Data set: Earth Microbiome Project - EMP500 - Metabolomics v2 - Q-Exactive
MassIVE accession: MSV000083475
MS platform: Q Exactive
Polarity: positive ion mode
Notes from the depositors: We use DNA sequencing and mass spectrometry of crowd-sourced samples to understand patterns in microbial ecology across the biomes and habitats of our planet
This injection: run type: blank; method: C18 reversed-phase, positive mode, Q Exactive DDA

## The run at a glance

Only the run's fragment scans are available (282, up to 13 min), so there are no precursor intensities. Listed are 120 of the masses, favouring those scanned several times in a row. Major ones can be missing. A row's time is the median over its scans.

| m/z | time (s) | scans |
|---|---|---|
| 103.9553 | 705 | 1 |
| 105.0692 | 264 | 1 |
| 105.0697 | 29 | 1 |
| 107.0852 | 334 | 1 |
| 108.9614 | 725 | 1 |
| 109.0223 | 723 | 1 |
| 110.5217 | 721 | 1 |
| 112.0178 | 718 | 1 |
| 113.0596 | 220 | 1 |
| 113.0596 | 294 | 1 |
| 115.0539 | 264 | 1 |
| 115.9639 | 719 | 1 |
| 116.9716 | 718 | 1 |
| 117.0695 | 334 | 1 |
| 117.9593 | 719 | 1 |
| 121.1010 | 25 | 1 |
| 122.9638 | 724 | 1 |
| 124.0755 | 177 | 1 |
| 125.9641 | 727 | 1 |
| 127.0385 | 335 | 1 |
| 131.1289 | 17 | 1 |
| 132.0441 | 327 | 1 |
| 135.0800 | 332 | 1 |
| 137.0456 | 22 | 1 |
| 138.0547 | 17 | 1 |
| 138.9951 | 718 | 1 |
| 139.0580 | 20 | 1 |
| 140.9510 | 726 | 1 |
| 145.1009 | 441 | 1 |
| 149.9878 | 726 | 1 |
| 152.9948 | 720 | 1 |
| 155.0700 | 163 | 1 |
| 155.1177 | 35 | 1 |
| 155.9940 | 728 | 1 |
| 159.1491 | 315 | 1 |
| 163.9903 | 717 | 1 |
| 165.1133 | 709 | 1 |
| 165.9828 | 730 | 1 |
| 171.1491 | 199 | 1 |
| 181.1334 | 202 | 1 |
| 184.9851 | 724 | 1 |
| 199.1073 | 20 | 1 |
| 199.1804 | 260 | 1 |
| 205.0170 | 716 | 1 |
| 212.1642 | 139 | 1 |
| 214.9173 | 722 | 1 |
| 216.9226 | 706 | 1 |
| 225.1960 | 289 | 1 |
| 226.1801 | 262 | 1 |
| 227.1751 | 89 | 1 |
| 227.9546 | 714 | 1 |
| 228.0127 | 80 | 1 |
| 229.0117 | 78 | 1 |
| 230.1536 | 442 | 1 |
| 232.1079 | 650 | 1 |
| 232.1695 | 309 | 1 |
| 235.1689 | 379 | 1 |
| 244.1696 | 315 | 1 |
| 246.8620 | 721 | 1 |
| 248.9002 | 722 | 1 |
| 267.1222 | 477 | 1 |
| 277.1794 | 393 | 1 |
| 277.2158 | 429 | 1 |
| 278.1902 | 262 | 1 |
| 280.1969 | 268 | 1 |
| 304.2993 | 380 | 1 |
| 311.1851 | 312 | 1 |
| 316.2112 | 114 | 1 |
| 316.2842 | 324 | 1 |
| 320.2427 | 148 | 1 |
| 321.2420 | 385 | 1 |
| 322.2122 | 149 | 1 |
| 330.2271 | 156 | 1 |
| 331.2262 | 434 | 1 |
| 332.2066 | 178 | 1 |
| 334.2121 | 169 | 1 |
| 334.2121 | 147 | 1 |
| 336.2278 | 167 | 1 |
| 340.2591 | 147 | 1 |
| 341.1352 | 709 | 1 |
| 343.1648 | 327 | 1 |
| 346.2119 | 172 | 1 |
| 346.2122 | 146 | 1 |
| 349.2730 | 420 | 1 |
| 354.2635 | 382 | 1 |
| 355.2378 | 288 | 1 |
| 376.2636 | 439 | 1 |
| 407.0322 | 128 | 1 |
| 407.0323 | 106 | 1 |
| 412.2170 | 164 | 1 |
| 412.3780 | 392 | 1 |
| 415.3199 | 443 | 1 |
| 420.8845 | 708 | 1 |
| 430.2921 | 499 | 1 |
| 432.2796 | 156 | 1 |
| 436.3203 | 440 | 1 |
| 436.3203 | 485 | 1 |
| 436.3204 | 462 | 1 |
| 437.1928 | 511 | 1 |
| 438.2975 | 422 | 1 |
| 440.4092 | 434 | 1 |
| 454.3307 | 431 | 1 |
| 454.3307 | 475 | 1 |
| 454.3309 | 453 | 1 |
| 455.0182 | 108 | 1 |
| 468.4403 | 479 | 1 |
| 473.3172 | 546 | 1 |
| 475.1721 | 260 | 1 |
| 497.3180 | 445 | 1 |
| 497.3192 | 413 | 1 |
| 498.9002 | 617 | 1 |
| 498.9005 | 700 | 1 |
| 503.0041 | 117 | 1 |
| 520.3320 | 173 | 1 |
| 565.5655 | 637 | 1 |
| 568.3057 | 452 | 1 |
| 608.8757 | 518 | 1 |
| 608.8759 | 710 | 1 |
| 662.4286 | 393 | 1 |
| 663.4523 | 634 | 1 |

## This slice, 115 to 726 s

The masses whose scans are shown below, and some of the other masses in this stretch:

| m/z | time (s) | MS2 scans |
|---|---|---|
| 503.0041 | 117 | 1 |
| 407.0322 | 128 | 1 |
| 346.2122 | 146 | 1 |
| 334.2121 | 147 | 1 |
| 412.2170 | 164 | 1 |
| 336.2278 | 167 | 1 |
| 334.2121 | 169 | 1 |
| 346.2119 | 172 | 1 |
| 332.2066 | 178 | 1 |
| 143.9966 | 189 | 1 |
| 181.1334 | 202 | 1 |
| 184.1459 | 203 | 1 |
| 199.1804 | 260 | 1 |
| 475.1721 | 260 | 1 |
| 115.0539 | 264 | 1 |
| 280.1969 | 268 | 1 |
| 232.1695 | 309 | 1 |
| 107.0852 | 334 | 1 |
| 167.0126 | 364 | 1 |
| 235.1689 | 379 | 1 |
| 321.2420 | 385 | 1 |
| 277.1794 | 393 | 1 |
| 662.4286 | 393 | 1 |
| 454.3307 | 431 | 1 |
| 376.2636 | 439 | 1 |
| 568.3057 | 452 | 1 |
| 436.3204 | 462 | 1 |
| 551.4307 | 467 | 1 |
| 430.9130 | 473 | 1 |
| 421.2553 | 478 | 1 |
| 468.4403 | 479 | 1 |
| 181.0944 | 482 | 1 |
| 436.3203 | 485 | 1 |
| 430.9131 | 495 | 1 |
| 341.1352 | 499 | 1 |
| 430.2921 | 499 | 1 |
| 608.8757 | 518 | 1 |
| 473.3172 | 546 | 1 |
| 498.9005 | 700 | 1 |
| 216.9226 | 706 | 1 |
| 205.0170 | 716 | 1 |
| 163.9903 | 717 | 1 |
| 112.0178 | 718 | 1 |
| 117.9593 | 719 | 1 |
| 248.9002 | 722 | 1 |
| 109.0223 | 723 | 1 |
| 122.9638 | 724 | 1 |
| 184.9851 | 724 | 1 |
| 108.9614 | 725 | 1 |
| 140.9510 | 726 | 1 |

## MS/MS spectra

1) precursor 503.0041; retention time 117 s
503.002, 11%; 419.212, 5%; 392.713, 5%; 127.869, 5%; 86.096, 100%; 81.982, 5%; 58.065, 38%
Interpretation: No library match. No formula scored well. Low-mass fragments fit 86.096 C5H12N+, 58.065 C3H8N+. Commonly read as 86.096 (leucine or isoleucine immonium), though other structures fit.

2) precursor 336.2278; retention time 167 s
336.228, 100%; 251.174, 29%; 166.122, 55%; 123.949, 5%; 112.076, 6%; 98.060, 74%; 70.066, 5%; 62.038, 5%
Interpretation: Tentative composition C18H30N3O3+.
Candidates for C18H29N3O3 [M+H]+, with the chance of each:
1-[3,5-bis(2-oxopyrrolidin-1-yl)hexyl]pyrrolidin-2-one, CC(CC(CCN1CCCC1=O)N1CCCC1=O)N1CCCC1=O 0.16
something else 0.84
Peaks:
m/z 336.228 precursor
m/z 166.122 C10H16NO+
m/z 112.076 C6H10NO+
m/z 98.060 C5H8NO+
m/z 70.066 C4H8N+

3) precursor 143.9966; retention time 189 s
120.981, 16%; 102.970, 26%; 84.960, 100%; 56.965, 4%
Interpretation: Reads as calcium adduct ion (CaC4H5N2Na+).

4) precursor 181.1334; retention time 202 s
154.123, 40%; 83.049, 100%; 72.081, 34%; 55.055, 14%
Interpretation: Likely formula C10H16N2O ([M+H]+, ion C10H17N2O+).
Peaks:
m/z 154.123 C9H16NO+ loss of HCN
m/z 83.049 C5H7O+ loss of C5H10N2
m/z 72.081 C4H10N+
m/z 55.055 C4H7+

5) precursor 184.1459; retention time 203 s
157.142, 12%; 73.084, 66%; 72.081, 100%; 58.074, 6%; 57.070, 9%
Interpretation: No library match. No formula scored well. Low-mass fragments fit 72.081 C4H10N+, 57.070 C4H9+.

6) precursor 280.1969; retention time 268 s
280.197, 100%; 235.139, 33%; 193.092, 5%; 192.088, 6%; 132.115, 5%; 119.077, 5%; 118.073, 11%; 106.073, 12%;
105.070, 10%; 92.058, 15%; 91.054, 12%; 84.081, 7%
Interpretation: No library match. No formula scored well. Neutral losses: C2H7N to 235.139.

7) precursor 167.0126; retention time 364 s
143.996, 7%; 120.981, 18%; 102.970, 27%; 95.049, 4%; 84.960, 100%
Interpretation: Reads as calcium adduct ion (CaC5H7N2O2+).

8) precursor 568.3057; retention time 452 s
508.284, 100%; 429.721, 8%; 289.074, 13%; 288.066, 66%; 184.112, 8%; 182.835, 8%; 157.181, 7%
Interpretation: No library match. Formula candidates: C36H42NO5+ 0.55. Under C36H42NO5+: assigned product ions: 508.284 C34H38NO3+, 288.066 C18H10NO3+, 184.112 C13H14N+. Neutral losses: C2H4O2 to 508.284.

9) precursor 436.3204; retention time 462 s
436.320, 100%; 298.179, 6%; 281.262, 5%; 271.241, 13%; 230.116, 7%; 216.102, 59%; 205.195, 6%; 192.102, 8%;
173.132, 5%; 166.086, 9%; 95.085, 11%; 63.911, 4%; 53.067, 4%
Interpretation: Tentative composition C29H42NO2+.
Peaks:
m/z 436.320 precursor
m/z 271.241 C20H31+
m/z 216.102 C13H14NO2+
m/z 205.195 C15H25+
m/z 192.102 C11H14NO2+
m/z 173.132 C13H17+
m/z 166.086 C9H12NO2+
m/z 95.085 C7H11+

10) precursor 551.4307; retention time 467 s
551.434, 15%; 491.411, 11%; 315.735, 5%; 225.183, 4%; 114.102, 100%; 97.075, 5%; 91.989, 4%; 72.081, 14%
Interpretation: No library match. No formula scored well. Low-mass fragments fit 114.102 C5H12N3+, 72.081 C4H10N+.

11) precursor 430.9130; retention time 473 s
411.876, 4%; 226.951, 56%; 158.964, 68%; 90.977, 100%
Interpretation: Reads as salt cluster ion.

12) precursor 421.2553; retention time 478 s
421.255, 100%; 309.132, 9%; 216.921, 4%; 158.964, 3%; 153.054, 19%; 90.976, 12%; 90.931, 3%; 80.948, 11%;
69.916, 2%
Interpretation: Tentative composition C22H38NaO6+.

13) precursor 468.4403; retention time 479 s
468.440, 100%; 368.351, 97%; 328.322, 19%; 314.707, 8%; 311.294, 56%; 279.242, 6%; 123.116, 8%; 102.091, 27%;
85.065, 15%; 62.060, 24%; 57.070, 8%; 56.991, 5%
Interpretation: [M+H]+ of C29H57NO3; probably CCCCCCCCCCCCCCCCCC(=O)OCCN1C(C)(C)CC(O)CC1(C)C or a near isomer. Class: Fatty Acyls.
Peaks:
m/z 468.440 precursor
m/z 368.351 C23H46NO2+
m/z 328.322 C20H42NO2+
m/z 311.294 C20H39O2+
m/z 123.116 C9H15+
m/z 102.091 C5H12NO+
m/z 85.065 C5H9O+
m/z 62.060 C2H8NO+
m/z 57.070 C4H9+

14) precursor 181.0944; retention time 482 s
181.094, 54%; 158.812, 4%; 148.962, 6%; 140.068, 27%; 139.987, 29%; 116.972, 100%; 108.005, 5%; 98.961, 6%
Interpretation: Tentative composition C7H14N2NaO2+. Much of the strong signal is not assigned to this ion.

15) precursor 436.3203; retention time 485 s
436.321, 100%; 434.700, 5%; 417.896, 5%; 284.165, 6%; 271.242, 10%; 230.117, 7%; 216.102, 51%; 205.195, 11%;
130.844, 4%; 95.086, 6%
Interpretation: Tentative composition C29H42NO2+. May be an in-source fragment.
Peaks:
m/z 436.321 precursor
m/z 284.165 C18H22NO2+
m/z 271.242 C20H31+
m/z 230.117 C14H16NO2+
m/z 216.102 C13H14NO2+
m/z 205.195 C15H25+
m/z 95.086 C7H11+

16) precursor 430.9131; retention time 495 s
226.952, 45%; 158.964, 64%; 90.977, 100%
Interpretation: Reads as salt cluster ion.

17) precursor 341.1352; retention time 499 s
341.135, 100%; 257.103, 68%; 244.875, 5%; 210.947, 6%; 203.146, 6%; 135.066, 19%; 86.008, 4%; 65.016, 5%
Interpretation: Tentative composition C16H17N6O3+. This scan alone may not settle the call.
Candidates for C16H16N6O3 [M+H]+, with the chance of each:
clathridimine, CN1C(=N)NC(=Nc2nc(Cc3ccc4c(c3)OCO4)cn2C)C1=O 0.16
Cc1noc(CNc2ncc(Cc3ccc4c(c3)OCO4)c(N)n2)n1 (in silico) 0.03
something else 0.81
Peaks:
m/z 341.135 precursor
m/z 257.103 C13H13N4O2+ loss of C3H4N2O
m/z 135.066 C6H7N4+

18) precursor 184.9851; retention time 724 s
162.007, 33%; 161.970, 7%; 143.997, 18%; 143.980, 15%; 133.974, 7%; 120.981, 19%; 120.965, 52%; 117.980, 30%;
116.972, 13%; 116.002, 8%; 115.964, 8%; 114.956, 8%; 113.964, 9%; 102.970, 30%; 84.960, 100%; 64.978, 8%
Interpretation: Reads as inorganic or metal-containing ion.

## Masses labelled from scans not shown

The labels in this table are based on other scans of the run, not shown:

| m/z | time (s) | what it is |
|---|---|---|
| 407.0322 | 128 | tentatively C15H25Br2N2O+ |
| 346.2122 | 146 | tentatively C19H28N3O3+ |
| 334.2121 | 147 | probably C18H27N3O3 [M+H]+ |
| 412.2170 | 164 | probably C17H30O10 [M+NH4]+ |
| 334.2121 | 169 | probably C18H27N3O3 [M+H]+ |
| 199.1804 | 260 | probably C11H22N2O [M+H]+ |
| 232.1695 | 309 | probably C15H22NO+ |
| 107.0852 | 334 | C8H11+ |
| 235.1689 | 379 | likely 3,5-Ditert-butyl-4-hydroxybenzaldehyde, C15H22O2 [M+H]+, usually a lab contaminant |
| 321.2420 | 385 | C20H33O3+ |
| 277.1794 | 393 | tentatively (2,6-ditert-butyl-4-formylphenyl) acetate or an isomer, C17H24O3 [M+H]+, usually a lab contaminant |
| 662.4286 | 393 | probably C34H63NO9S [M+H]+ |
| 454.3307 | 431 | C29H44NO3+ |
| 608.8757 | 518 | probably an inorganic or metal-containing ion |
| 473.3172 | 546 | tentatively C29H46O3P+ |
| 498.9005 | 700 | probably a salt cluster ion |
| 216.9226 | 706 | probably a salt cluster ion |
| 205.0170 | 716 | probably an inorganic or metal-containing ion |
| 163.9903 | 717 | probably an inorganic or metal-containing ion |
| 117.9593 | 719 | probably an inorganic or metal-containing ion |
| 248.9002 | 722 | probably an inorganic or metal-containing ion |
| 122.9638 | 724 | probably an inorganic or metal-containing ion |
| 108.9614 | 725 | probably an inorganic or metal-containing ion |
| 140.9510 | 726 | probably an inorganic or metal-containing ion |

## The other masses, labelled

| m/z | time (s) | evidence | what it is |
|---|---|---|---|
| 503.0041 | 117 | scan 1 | unknown |
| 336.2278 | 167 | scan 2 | tentatively C18H30N3O3+ |
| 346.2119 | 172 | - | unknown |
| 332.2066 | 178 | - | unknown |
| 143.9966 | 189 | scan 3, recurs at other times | probably a calcium adduct ion (perhaps background, or a peak's tail) |
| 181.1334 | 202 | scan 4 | probably C10H16N2O [M+H]+ |
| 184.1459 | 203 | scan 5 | unknown |
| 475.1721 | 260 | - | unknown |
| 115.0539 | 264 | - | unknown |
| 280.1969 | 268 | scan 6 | unknown |
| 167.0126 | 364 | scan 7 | probably a calcium adduct ion |
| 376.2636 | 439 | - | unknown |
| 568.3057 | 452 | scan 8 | unknown |
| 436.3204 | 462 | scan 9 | tentatively C29H42NO2+ |
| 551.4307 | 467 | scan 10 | unknown |
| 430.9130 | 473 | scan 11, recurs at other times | probably a salt cluster ion (perhaps background, or a peak's tail) |
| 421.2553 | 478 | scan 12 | tentatively C22H38NaO6+ |
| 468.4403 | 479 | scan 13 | likely CCCCCCCCCCCCCCCCCC(=O)OCCN1C(C)(C)CC(O)CC1(C)C or an isomer, C29H57NO3 [M+H]+, usually a lab contaminant |
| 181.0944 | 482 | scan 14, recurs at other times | tentatively C7H14N2NaO2+ (the spectrum may be mixed) (perhaps background, or a peak's tail) |
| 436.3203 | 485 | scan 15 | tentatively C29H42NO2+ |
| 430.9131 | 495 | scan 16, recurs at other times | probably a salt cluster ion (perhaps background, or a peak's tail) |
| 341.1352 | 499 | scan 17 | tentatively C16H17N6O3+ |
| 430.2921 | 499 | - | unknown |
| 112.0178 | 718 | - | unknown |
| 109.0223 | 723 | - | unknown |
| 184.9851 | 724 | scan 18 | probably an inorganic or metal-containing ion |